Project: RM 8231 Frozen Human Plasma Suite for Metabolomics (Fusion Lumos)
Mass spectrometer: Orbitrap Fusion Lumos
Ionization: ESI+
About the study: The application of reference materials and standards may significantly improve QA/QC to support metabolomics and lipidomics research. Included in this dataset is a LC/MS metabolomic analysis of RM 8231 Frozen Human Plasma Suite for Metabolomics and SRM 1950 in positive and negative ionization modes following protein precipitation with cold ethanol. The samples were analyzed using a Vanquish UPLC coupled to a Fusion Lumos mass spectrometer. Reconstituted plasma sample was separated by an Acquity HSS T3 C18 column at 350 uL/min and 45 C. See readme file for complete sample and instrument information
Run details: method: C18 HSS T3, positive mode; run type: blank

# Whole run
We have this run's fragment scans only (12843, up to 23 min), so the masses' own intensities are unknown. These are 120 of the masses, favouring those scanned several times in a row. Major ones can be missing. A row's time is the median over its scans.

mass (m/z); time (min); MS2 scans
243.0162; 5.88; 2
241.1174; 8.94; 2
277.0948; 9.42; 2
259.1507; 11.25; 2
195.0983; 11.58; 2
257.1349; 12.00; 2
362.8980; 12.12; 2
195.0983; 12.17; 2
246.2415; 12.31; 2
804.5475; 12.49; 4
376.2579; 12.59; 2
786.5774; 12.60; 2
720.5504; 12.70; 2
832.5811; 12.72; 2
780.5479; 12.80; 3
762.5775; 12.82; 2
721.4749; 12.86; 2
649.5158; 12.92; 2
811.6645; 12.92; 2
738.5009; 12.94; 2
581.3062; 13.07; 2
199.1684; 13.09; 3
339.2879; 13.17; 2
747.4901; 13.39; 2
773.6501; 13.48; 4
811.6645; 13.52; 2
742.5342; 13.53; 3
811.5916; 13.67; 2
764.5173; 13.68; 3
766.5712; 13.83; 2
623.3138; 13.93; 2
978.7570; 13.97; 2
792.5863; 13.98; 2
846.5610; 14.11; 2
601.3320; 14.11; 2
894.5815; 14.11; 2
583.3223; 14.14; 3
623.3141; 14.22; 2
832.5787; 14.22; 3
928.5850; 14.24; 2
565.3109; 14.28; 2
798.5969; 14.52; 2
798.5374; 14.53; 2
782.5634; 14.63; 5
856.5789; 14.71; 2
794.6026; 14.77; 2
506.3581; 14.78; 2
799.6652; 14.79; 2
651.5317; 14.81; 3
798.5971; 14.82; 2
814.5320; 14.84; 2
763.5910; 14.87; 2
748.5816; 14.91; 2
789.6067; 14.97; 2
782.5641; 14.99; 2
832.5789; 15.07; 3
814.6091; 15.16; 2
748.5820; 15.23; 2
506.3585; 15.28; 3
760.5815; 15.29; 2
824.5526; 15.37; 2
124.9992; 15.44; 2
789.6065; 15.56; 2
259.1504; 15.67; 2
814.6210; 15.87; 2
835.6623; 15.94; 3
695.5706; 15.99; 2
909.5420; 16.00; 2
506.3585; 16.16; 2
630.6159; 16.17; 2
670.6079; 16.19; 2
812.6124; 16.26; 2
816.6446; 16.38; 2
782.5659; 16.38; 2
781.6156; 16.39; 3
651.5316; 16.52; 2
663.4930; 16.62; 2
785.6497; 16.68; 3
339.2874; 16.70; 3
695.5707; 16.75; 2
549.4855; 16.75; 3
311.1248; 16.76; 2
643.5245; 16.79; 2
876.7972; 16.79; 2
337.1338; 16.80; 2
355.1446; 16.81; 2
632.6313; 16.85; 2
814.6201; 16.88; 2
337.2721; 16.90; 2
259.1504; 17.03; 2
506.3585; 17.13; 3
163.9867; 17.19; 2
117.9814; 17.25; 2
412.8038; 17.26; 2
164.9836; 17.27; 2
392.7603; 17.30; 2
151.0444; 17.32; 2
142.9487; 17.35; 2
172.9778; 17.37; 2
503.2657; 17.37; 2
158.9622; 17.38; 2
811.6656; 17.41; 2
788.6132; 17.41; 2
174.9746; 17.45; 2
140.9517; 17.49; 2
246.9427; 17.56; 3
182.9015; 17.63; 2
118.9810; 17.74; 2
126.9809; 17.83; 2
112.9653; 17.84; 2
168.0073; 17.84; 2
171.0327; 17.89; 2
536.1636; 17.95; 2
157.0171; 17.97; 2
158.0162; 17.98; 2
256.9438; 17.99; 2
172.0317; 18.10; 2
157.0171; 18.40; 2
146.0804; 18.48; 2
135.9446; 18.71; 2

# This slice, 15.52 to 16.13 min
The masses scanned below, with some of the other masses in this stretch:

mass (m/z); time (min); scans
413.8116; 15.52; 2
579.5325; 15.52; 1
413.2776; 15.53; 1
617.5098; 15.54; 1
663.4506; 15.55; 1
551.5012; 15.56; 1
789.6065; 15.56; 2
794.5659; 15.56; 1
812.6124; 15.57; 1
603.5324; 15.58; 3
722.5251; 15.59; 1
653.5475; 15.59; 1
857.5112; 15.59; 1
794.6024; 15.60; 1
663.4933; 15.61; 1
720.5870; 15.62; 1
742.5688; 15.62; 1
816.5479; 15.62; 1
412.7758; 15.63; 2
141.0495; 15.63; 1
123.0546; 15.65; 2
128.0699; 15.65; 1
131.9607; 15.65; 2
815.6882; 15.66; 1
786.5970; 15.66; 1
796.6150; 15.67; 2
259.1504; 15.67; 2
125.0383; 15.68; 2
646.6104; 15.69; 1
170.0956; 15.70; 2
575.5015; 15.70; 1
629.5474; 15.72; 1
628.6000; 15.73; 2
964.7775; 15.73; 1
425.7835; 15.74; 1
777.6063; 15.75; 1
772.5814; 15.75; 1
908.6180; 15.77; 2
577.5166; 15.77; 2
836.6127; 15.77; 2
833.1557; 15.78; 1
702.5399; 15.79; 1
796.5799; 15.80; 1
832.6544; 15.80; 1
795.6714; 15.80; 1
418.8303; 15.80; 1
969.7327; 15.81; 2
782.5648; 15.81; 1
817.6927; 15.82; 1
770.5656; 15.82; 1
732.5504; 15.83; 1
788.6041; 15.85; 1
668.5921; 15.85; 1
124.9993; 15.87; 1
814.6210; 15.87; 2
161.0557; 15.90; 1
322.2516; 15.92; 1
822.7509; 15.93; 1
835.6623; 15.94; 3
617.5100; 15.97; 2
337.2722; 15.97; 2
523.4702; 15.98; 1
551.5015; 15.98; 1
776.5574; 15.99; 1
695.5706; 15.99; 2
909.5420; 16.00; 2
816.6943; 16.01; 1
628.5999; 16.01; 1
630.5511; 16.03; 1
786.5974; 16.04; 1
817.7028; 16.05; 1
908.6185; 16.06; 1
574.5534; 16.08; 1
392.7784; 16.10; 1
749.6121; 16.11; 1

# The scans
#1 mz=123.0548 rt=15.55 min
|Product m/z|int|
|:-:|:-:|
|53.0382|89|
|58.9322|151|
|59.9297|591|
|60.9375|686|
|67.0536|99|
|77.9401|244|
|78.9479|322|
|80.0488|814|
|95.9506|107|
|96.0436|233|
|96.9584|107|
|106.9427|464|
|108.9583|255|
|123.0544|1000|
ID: Best ion formula, uncertain: C6H7N2O+. The call may need more than this one scan.

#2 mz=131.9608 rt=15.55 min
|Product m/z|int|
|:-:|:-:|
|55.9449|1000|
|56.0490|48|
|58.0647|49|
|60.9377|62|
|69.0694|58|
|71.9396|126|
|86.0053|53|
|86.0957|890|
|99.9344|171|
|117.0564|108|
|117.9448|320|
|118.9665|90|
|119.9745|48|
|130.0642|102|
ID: Likely inorganic or metal-containing ion. Confidence 0.80.

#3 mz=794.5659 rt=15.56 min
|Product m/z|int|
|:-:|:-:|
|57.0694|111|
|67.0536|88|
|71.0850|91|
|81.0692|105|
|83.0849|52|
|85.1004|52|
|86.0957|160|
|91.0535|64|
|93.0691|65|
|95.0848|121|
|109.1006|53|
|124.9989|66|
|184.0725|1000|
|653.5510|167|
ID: The ion is C45H81NO8P+. Confidence 0.95. Class: Glycerophospholipids.
Peak formulas, by exact mass: 184.0725 C5H15NO4P+; 124.9989 C2H6O4P+; 109.1006 C8H13+; 95.0848 C7H11+; 93.0691 C7H9+; 91.0535 C7H7+; 86.0957 C5H12N+; 85.1004 C6H13+; 83.0849 C6H11+; 81.0692 C6H9+; 71.0850 C5H11+; 67.0536 C5H7+; 57.0694 C4H9+

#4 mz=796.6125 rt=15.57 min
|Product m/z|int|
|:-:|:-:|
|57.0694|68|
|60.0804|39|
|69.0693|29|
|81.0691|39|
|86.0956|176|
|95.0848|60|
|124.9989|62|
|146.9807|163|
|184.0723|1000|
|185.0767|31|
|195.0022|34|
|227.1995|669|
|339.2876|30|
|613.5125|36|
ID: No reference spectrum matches. No confident formula. Fragments with one fitting formula: 95.0848 C7H11+, 86.0956 C5H12N+, 57.0694 C4H9+.

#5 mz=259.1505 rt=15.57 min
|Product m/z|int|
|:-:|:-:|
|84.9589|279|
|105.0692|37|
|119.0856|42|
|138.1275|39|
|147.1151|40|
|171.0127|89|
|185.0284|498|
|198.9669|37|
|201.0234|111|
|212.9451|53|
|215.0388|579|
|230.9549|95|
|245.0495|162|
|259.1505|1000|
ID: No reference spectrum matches. No confident formula. Fragments with one fitting formula: 147.1151 C11H15+, 105.0692 C8H9+.

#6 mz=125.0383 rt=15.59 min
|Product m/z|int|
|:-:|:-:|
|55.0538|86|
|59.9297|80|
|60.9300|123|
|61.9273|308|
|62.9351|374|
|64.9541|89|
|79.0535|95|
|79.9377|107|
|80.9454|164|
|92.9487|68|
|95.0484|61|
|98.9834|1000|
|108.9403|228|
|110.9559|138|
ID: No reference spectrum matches. No confident formula.

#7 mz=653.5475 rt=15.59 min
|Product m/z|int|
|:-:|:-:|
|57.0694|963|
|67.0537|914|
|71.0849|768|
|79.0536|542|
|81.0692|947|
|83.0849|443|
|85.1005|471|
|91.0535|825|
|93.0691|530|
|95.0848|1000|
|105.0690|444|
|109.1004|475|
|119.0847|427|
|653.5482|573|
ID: The ion is C43H73O4+. Confidence 0.91. Class: Glycerolipids.
Peak formulas, by exact mass: 653.5482 C43H73O4+ precursor; 119.0847 C9H11+; 109.1004 C8H13+; 105.0690 C8H9+; 95.0848 C7H11+; 93.0691 C7H9+; 91.0535 C7H7+; 85.1005 C6H13+; 83.0849 C6H11+; 81.0692 C6H9+; 79.0536 C6H7+; 71.0849 C5H11+; 67.0537 C5H7+; 57.0694 C4H9+

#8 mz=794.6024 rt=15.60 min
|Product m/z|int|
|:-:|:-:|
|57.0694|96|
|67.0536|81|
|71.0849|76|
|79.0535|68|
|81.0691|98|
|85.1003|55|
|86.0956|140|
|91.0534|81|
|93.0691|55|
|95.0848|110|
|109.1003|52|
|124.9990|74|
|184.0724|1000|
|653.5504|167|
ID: Lipid: PC O-38:5 (C46H84NO7P, [M+H]+).
Peak formulas, by exact mass: 184.0724 C5H15NO4P+; 124.9990 C2H6O4P+; 109.1003 C8H13+; 95.0848 C7H11+; 93.0691 C7H9+; 91.0534 C7H7+; 86.0956 C5H12N+; 85.1003 C6H13+; 81.0691 C6H9+; 79.0535 C6H7+; 71.0849 C5H11+; 67.0536 C5H7+; 57.0694 C4H9+

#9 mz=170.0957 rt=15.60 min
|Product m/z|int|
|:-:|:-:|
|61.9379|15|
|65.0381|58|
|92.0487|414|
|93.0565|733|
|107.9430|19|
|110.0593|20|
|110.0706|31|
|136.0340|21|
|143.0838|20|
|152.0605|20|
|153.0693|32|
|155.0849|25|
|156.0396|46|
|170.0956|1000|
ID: The ion is C12H12N+. Confidence 1.00.
Peak formulas, by exact mass: 170.0956 C12H12N+ precursor; 153.0693 C12H9+; 93.0565 C6H7N+•; 92.0487 C6H6N+; 65.0381 C5H5+

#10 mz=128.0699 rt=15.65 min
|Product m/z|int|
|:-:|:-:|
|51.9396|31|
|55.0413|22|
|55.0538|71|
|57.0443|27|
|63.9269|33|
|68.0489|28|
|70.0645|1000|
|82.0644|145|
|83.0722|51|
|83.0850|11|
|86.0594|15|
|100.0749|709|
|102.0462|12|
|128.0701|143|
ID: The ion is C6H10NO2+. Confidence 0.99.
Peak formulas, by exact mass: 128.0701 C6H10NO2+ precursor; 100.0749 C5H10NO+; 82.0644 C5H8N+; 70.0645 C4H8N+; 55.0538 C4H7+
Candidates for C6H9NO2 [M+H]+, with the chance of each: 0.21 5,6,7,7a-tetrahydro-3H-pyrrolo[1,2-c][1,3]oxazol-1-one, O=C1OCN2CCCC12; 0.79 other

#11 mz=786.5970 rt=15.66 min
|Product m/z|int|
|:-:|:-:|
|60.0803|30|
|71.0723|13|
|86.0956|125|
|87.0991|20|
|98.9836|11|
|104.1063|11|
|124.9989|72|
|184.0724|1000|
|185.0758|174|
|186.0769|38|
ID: phosphatidylcholine; PC 36:2; C44H84NO8P; [M+H]+. Sum composition; the individual chains are not resolved.
Peak formulas, by exact mass: 184.0724 C5H15NO4P+; 124.9989 C2H6O4P+; 86.0956 C5H12N+

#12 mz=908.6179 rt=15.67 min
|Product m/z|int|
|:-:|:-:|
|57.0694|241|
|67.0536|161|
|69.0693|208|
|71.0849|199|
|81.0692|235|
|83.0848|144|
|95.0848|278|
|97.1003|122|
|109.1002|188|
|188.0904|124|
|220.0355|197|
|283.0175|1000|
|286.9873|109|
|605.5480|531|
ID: C47H91NO13P+; most likely C47H90NO13P as [M+H]+. No structure assigned. Confidence 0.82. Class: Glycerophospholipids.
Peak formulas, by exact mass: 605.5480 C39H73O4+; 220.0355 C7H11NO5P+; 188.0904 C8H14NO4+; 109.1002 C8H13+; 97.1003 C7H13+; 95.0848 C7H11+; 83.0848 C6H11+; 81.0692 C6H9+; 71.0849 C5H11+; 69.0693 C5H9+; 67.0536 C5H7+; 57.0694 C4H9+
Candidates for C47H90NO13P [M+H]+, with the chance of each: 0.20 CCCCCCCCC=CCCCCCCCC(=O)OC(COC(=O)CCCCCCCCCCCCCCCCC)COP(=O)(O)OCCNCC1(O)OCC(O)C(O)C1O (in silico); 0.80 other

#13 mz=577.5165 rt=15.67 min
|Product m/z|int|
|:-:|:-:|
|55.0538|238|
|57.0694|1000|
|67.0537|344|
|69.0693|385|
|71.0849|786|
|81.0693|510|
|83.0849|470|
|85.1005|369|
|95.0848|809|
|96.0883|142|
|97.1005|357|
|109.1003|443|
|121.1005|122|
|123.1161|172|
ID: Best ion formula, uncertain: C37H69O4+.
Peak formulas, by exact mass: 123.1161 C9H15+; 121.1005 C9H13+; 109.1003 C8H13+; 97.1005 C7H13+; 95.0848 C7H11+; 85.1005 C6H13+; 83.0849 C6H11+; 81.0693 C6H9+; 71.0849 C5H11+; 69.0693 C5H9+; 67.0537 C5H7+; 57.0694 C4H9+; 55.0538 C4H7+

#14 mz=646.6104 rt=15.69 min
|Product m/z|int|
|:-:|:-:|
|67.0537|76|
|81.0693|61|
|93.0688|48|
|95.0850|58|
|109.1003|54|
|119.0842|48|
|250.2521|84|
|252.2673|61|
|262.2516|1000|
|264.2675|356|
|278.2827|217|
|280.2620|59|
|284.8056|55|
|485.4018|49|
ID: C42H80NO3+; most likely C42H79NO3 as [M+H]+. No structure assigned. Confidence 0.95.
Peak formulas, by exact mass: 280.2620 C18H34NO+; 278.2827 C19H36N+; 264.2675 C18H34N+; 262.2516 C18H32N+; 252.2673 C17H34N+; 250.2521 C17H32N+; 119.0842 C9H11+; 109.1003 C8H13+; 95.0850 C7H11+; 93.0688 C7H9+; 81.0693 C6H9+; 67.0537 C5H7+

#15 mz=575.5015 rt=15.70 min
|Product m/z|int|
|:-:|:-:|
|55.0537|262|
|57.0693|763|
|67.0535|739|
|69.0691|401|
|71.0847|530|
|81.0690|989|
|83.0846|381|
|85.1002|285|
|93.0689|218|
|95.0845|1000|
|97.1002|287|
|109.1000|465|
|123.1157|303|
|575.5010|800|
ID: C37H67O4+; most likely C37H68O5 as [M+H-H2O]+. No structure assigned. Confidence 0.95. Class: Glycerolipids.
Peak formulas, by exact mass: 575.5010 C37H67O4+ precursor; 123.1157 C9H15+; 109.1000 C8H13+; 97.1002 C7H13+; 95.0845 C7H11+; 93.0689 C7H9+; 85.1002 C6H13+; 83.0846 C6H11+; 81.0690 C6H9+; 71.0847 C5H11+; 69.0691 C5H9+; 67.0535 C5H7+; 57.0693 C4H9+; 55.0537 C4H7+

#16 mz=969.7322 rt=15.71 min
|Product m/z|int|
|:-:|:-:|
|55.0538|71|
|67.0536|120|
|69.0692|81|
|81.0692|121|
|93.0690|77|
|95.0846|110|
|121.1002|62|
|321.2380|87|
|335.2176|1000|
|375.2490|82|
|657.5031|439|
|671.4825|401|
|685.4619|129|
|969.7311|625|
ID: Best ion formula, uncertain: C57H102NaO10+.
Peak formulas, by exact mass: 969.7311 C57H102NaO10+ precursor; 685.4619 C39H66NaO8+; 321.2380 C18H34NaO3+; 121.1002 C9H13+; 95.0846 C7H11+; 93.0690 C7H9+; 81.0692 C6H9+; 69.0692 C5H9+; 67.0536 C5H7+; 55.0538 C4H7+

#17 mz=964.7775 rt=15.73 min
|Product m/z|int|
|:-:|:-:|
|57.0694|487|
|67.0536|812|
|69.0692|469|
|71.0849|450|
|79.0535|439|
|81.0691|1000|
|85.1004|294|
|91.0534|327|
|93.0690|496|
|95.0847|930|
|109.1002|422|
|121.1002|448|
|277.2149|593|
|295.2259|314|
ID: Best ion formula, uncertain: C57H106NO10+.
Peak formulas, by exact mass: 295.2259 C18H31O3+; 277.2149 C18H29O2+; 121.1002 C9H13+; 109.1002 C8H13+; 95.0847 C7H11+; 93.0690 C7H9+; 91.0534 C7H7+; 85.1004 C6H13+; 81.0691 C6H9+; 79.0535 C6H7+; 71.0849 C5H11+; 69.0692 C5H9+; 67.0536 C5H7+; 57.0694 C4H9+

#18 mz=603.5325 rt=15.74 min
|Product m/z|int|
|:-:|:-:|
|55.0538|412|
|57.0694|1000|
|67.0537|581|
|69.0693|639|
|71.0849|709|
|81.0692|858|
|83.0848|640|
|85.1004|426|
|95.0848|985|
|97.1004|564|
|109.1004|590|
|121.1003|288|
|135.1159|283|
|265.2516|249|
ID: C39H71O4+; most likely C39H72O5 as [M+H-H2O]+. No structure assigned. Confidence 0.94. Class: Glycerolipids.
Peak formulas, by exact mass: 265.2516 C18H33O+; 135.1159 C10H15+; 121.1003 C9H13+; 109.1004 C8H13+; 97.1004 C7H13+; 95.0848 C7H11+; 85.1004 C6H13+; 83.0848 C6H11+; 81.0692 C6H9+; 71.0849 C5H11+; 69.0693 C5H9+; 67.0537 C5H7+; 57.0694 C4H9+; 55.0538 C4H7+

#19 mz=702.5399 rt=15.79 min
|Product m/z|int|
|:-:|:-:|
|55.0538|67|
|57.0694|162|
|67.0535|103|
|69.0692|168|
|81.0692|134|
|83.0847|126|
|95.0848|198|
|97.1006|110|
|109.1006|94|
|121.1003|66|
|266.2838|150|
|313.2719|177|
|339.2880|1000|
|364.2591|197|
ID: The ion is C39H77NO7P+. Confidence 0.99. Class: Glycerophospholipids.
Peak formulas, by exact mass: 339.2880 C21H39O3+; 313.2719 C19H37O3+; 121.1003 C9H13+; 109.1006 C8H13+; 97.1006 C7H13+; 95.0848 C7H11+; 83.0847 C6H11+; 81.0692 C6H9+; 69.0692 C5H9+; 67.0535 C5H7+; 57.0694 C4H9+; 55.0538 C4H7+

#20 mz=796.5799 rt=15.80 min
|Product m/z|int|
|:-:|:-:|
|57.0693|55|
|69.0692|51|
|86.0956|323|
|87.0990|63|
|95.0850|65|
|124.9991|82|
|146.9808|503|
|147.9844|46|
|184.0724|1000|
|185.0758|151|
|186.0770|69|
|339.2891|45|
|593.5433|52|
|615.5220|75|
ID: Best ion formula, uncertain: C45H83NO8P+.
Peak formulas, by exact mass: 593.5433 C38H73O4+; 184.0724 C5H15NO4P+; 124.9991 C2H6O4P+; 95.0850 C7H11+; 86.0956 C5H12N+; 69.0692 C5H9+; 57.0693 C4H9+

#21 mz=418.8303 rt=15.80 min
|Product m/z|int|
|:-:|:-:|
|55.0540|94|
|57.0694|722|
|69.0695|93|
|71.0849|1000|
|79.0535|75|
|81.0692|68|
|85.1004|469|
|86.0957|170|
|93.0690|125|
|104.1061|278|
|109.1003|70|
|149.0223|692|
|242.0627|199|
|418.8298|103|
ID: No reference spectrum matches. No confident formula. Fragments with one fitting formula: 109.1003 C8H13+, 104.1061 C5H14NO+, 93.0690 C7H9+, 86.0957 C5H12N+, 85.1004 C6H13+, 81.0692 C6H9+, 79.0535 C6H7+, 71.0849 C5H11+, 69.0695 C5H9+, 57.0694 C4H9+, 55.0540 C4H7+.

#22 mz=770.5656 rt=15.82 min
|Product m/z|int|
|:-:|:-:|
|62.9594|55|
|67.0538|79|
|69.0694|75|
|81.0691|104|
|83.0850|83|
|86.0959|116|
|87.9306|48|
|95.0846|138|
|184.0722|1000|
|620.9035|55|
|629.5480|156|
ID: The ion is C43H81NO8P+. Confidence 1.00. Class: Glycerophospholipids.
Peak formulas, by exact mass: 629.5480 C41H73O4+; 184.0722 C5H15NO4P+; 95.0846 C7H11+; 86.0959 C5H12N+; 83.0850 C6H11+; 81.0691 C6H9+; 69.0694 C5H9+; 67.0538 C5H7+

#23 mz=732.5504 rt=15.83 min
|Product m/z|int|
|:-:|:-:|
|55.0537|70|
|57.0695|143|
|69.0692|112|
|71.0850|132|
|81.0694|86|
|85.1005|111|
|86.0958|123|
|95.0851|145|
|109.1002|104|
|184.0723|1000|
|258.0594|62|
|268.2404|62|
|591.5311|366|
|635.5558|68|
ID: The ion is C40H79NO8P+. Confidence 1.00. Class: Glycerophospholipids.
Peak formulas, by exact mass: 635.5558 C40H75O5+; 591.5311 C38H71O4+; 184.0723 C5H15NO4P+; 109.1002 C8H13+; 95.0851 C7H11+; 86.0958 C5H12N+; 85.1005 C6H13+; 81.0694 C6H9+; 71.0850 C5H11+; 69.0692 C5H9+; 57.0695 C4H9+; 55.0537 C4H7+

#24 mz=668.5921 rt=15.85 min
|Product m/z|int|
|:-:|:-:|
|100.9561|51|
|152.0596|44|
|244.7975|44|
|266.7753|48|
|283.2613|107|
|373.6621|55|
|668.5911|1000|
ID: Likely inorganic or metal-containing ion. Confidence 0.65.

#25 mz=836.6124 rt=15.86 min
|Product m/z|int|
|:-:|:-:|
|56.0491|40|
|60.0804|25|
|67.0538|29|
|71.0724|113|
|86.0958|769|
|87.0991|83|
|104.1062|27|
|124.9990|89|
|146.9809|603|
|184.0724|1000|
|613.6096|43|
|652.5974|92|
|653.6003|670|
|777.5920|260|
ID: Lipid PC 40:5 (C48H86NO8P, [M+H]+); chains and positions are not fixed. Confidence 0.94.
Peak formulas, by exact mass: 653.6003 C41H81O5+; 652.5974 C44H78NO2+; 613.6096 C39H81O4+; 184.0724 C5H15NO4P+; 124.9990 C2H6O4P+; 86.0958 C5H12N+

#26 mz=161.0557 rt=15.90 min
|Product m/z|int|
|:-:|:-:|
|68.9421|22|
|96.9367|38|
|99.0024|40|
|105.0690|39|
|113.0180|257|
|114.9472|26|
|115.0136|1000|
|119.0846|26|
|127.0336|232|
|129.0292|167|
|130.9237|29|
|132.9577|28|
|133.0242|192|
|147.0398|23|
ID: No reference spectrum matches. No confident formula. Precursor loses C2H4 to 133.0242, CH4O to 129.0292, C2H6O to 115.0136.

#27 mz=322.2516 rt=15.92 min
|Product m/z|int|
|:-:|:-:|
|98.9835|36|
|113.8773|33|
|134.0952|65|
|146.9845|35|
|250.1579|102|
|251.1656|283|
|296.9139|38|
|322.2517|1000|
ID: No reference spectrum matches. Candidate ion formulas, none certain: C23H32N+, score 0.82. Assuming C23H32N+: fragments: 250.1579 C18H20N+, 134.0952 C9H12N+.

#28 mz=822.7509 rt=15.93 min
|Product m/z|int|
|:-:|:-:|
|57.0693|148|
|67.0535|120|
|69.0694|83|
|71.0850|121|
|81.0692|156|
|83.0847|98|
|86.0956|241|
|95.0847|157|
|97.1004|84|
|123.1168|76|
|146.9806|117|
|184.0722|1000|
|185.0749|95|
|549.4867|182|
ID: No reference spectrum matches. No confident formula. Fragments with one fitting formula: 97.1004 C7H13+, 95.0847 C7H11+, 86.0956 C5H12N+, 83.0847 C6H11+, 81.0692 C6H9+, 71.0850 C5H11+, 69.0694 C5H9+, 67.0535 C5H7+, 57.0693 C4H9+.

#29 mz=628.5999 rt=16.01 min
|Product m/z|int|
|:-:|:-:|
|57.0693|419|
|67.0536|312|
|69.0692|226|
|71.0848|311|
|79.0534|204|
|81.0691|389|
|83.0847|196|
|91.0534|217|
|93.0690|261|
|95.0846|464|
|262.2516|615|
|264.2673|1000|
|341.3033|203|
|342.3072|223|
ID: Fragments are those of a ceramide. Mass fits Cer 42:3;O2, C42H79NO3, as [M+H-H2O]+.
Peak formulas, by exact mass: 264.2673 C18H34N+; 262.2516 C18H32N+; 95.0846 C7H11+; 93.0690 C7H9+; 91.0534 C7H7+; 83.0847 C6H11+; 81.0691 C6H9+; 79.0534 C6H7+; 71.0848 C5H11+; 69.0692 C5H9+; 67.0536 C5H7+; 57.0693 C4H9+

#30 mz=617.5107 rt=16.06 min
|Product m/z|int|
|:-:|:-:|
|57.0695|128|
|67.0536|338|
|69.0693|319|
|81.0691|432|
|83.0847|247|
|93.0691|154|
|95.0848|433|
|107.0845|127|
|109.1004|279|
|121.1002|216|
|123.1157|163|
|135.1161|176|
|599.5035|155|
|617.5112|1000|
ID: Best ion formula, uncertain: C39H69O5+. Confidence 0.70.
Peak formulas, by exact mass: 617.5112 C39H69O5+ precursor; 135.1161 C10H15+; 123.1157 C9H15+; 121.1002 C9H13+; 109.1004 C8H13+; 107.0845 C8H11+; 95.0848 C7H11+; 93.0691 C7H9+; 83.0847 C6H11+; 81.0691 C6H9+; 69.0693 C5H9+; 67.0536 C5H7+; 57.0695 C4H9+

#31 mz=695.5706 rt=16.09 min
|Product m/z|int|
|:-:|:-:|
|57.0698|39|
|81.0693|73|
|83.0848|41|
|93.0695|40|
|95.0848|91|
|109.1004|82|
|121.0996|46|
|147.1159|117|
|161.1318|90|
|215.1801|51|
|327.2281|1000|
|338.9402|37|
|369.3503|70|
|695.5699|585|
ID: Likely the lipid CE 20:4 (C47H76O2, [M+Na]+). Confidence 0.76.
Peak formulas, by exact mass: 695.5699 C47H76NaO2+ precursor; 369.3503 C27H45+; 161.1318 C12H17+; 147.1159 C11H15+; 121.0996 C9H13+; 109.1004 C8H13+; 95.0848 C7H11+; 93.0695 C7H9+; 83.0848 C6H11+; 81.0693 C6H9+

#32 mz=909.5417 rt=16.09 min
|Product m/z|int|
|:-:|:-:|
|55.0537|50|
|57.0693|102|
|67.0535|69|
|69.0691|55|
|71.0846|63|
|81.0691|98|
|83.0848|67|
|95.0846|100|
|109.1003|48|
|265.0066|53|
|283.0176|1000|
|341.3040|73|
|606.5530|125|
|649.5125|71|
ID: C47H83NaO13P+; most likely C47H83O13P as [M+Na]+. No structure assigned. Confidence 0.75. Class: Glycerophospholipids.
Peak formulas, by exact mass: 341.3040 C21H41O3+; 283.0176 C6H13NaO9P+; 265.0066 C6H11NaO8P+; 109.1003 C8H13+; 95.0846 C7H11+; 83.0848 C6H11+; 81.0691 C6H9+; 71.0846 C5H11+; 69.0691 C5H9+; 67.0535 C5H7+; 57.0693 C4H9+; 55.0537 C4H7+

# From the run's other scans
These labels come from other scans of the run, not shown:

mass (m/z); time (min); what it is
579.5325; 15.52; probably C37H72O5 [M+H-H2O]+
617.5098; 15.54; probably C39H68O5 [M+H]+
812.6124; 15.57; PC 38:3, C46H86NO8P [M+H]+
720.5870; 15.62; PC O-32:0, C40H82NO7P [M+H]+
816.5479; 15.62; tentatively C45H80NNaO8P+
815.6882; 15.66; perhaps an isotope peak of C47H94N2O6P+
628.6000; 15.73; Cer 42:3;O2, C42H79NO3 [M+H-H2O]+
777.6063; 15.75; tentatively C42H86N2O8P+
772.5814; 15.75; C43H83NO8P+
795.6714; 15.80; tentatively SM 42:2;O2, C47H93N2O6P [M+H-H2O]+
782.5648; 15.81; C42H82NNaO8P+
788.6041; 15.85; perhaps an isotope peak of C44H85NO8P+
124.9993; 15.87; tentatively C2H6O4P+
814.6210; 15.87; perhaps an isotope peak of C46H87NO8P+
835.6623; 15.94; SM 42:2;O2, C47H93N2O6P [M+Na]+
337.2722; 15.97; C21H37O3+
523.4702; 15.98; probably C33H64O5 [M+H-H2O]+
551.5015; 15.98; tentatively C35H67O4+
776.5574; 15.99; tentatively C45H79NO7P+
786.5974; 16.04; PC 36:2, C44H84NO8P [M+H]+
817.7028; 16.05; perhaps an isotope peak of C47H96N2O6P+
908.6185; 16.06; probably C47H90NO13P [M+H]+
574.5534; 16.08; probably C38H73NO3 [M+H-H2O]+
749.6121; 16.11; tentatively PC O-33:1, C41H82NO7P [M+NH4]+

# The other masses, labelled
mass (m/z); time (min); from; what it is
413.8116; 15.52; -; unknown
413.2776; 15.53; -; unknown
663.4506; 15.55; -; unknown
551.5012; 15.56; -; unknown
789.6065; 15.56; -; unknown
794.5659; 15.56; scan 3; C45H81NO8P+
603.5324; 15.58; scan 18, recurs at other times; probably C39H72O5 [M+H-H2O]+ (perhaps background, or a peak's tail)
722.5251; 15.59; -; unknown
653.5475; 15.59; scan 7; C43H73O4+
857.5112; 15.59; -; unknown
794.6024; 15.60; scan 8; PC O-38:5, C46H84NO7P [M+H]+
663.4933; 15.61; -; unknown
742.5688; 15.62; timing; probably [M+Na]+ of the molecule that gives 720.5870 (PC O-32:0)
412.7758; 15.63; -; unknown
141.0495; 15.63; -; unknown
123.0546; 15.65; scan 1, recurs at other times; tentatively C6H7N2O+ (perhaps background, or a peak's tail)
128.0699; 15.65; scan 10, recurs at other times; C6H10NO2+ (perhaps background, or a peak's tail)
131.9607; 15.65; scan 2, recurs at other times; probably an inorganic or metal-containing ion (perhaps background, or a peak's tail)
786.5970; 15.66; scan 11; PC 36:2, C44H84NO8P [M+H]+
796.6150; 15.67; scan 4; unknown
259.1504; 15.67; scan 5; unknown
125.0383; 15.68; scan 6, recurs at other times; unknown (perhaps background, or a peak's tail)
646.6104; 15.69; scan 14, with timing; probably [M+H]+ of the molecule that gives 628.6000 (Cer 42:3;O2)
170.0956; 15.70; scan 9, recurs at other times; C12H12N+ (perhaps background, or a peak's tail)
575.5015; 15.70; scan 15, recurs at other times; probably C37H68O5 [M+H-H2O]+ (perhaps background, or a peak's tail)
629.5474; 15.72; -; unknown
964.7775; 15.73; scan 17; tentatively C57H106NO10+
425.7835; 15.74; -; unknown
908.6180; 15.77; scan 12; probably C47H90NO13P [M+H]+
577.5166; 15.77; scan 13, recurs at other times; tentatively C37H69O4+ (perhaps background, or a peak's tail)
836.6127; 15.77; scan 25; PC 40:5, C48H86NO8P [M+H]+
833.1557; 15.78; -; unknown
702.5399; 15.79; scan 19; C39H77NO7P+
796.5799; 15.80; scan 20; tentatively C45H83NO8P+
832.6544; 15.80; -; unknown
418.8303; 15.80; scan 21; unknown
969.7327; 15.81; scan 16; tentatively C57H102NaO10+
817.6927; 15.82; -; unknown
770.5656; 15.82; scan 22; C43H81NO8P+
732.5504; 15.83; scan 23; C40H79NO8P+
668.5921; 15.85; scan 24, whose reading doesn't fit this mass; unknown
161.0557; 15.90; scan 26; unknown
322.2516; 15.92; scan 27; unknown
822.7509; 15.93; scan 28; unknown
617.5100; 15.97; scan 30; tentatively C39H69O5+
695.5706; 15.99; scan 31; likely CE 20:4, C47H76O2 [M+Na]+
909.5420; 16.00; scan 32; probably C47H83O13P [M+Na]+
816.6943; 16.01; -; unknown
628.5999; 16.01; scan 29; Cer 42:3;O2, C42H79NO3 [M+H-H2O]+
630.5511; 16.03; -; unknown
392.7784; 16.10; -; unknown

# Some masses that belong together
- At 15.62 min, 2 masses probably come from one molecule, PC O-32:0 (C40H82NO7P): 720.5870 [M+H]+ and 742.5688 [M+Na]+.
- At 15.73 min, 2 masses probably come from one molecule, Cer 42:3;O2 (C42H79NO3): 628.6000 [M+H-H2O]+ and 646.6104 [M+H]+.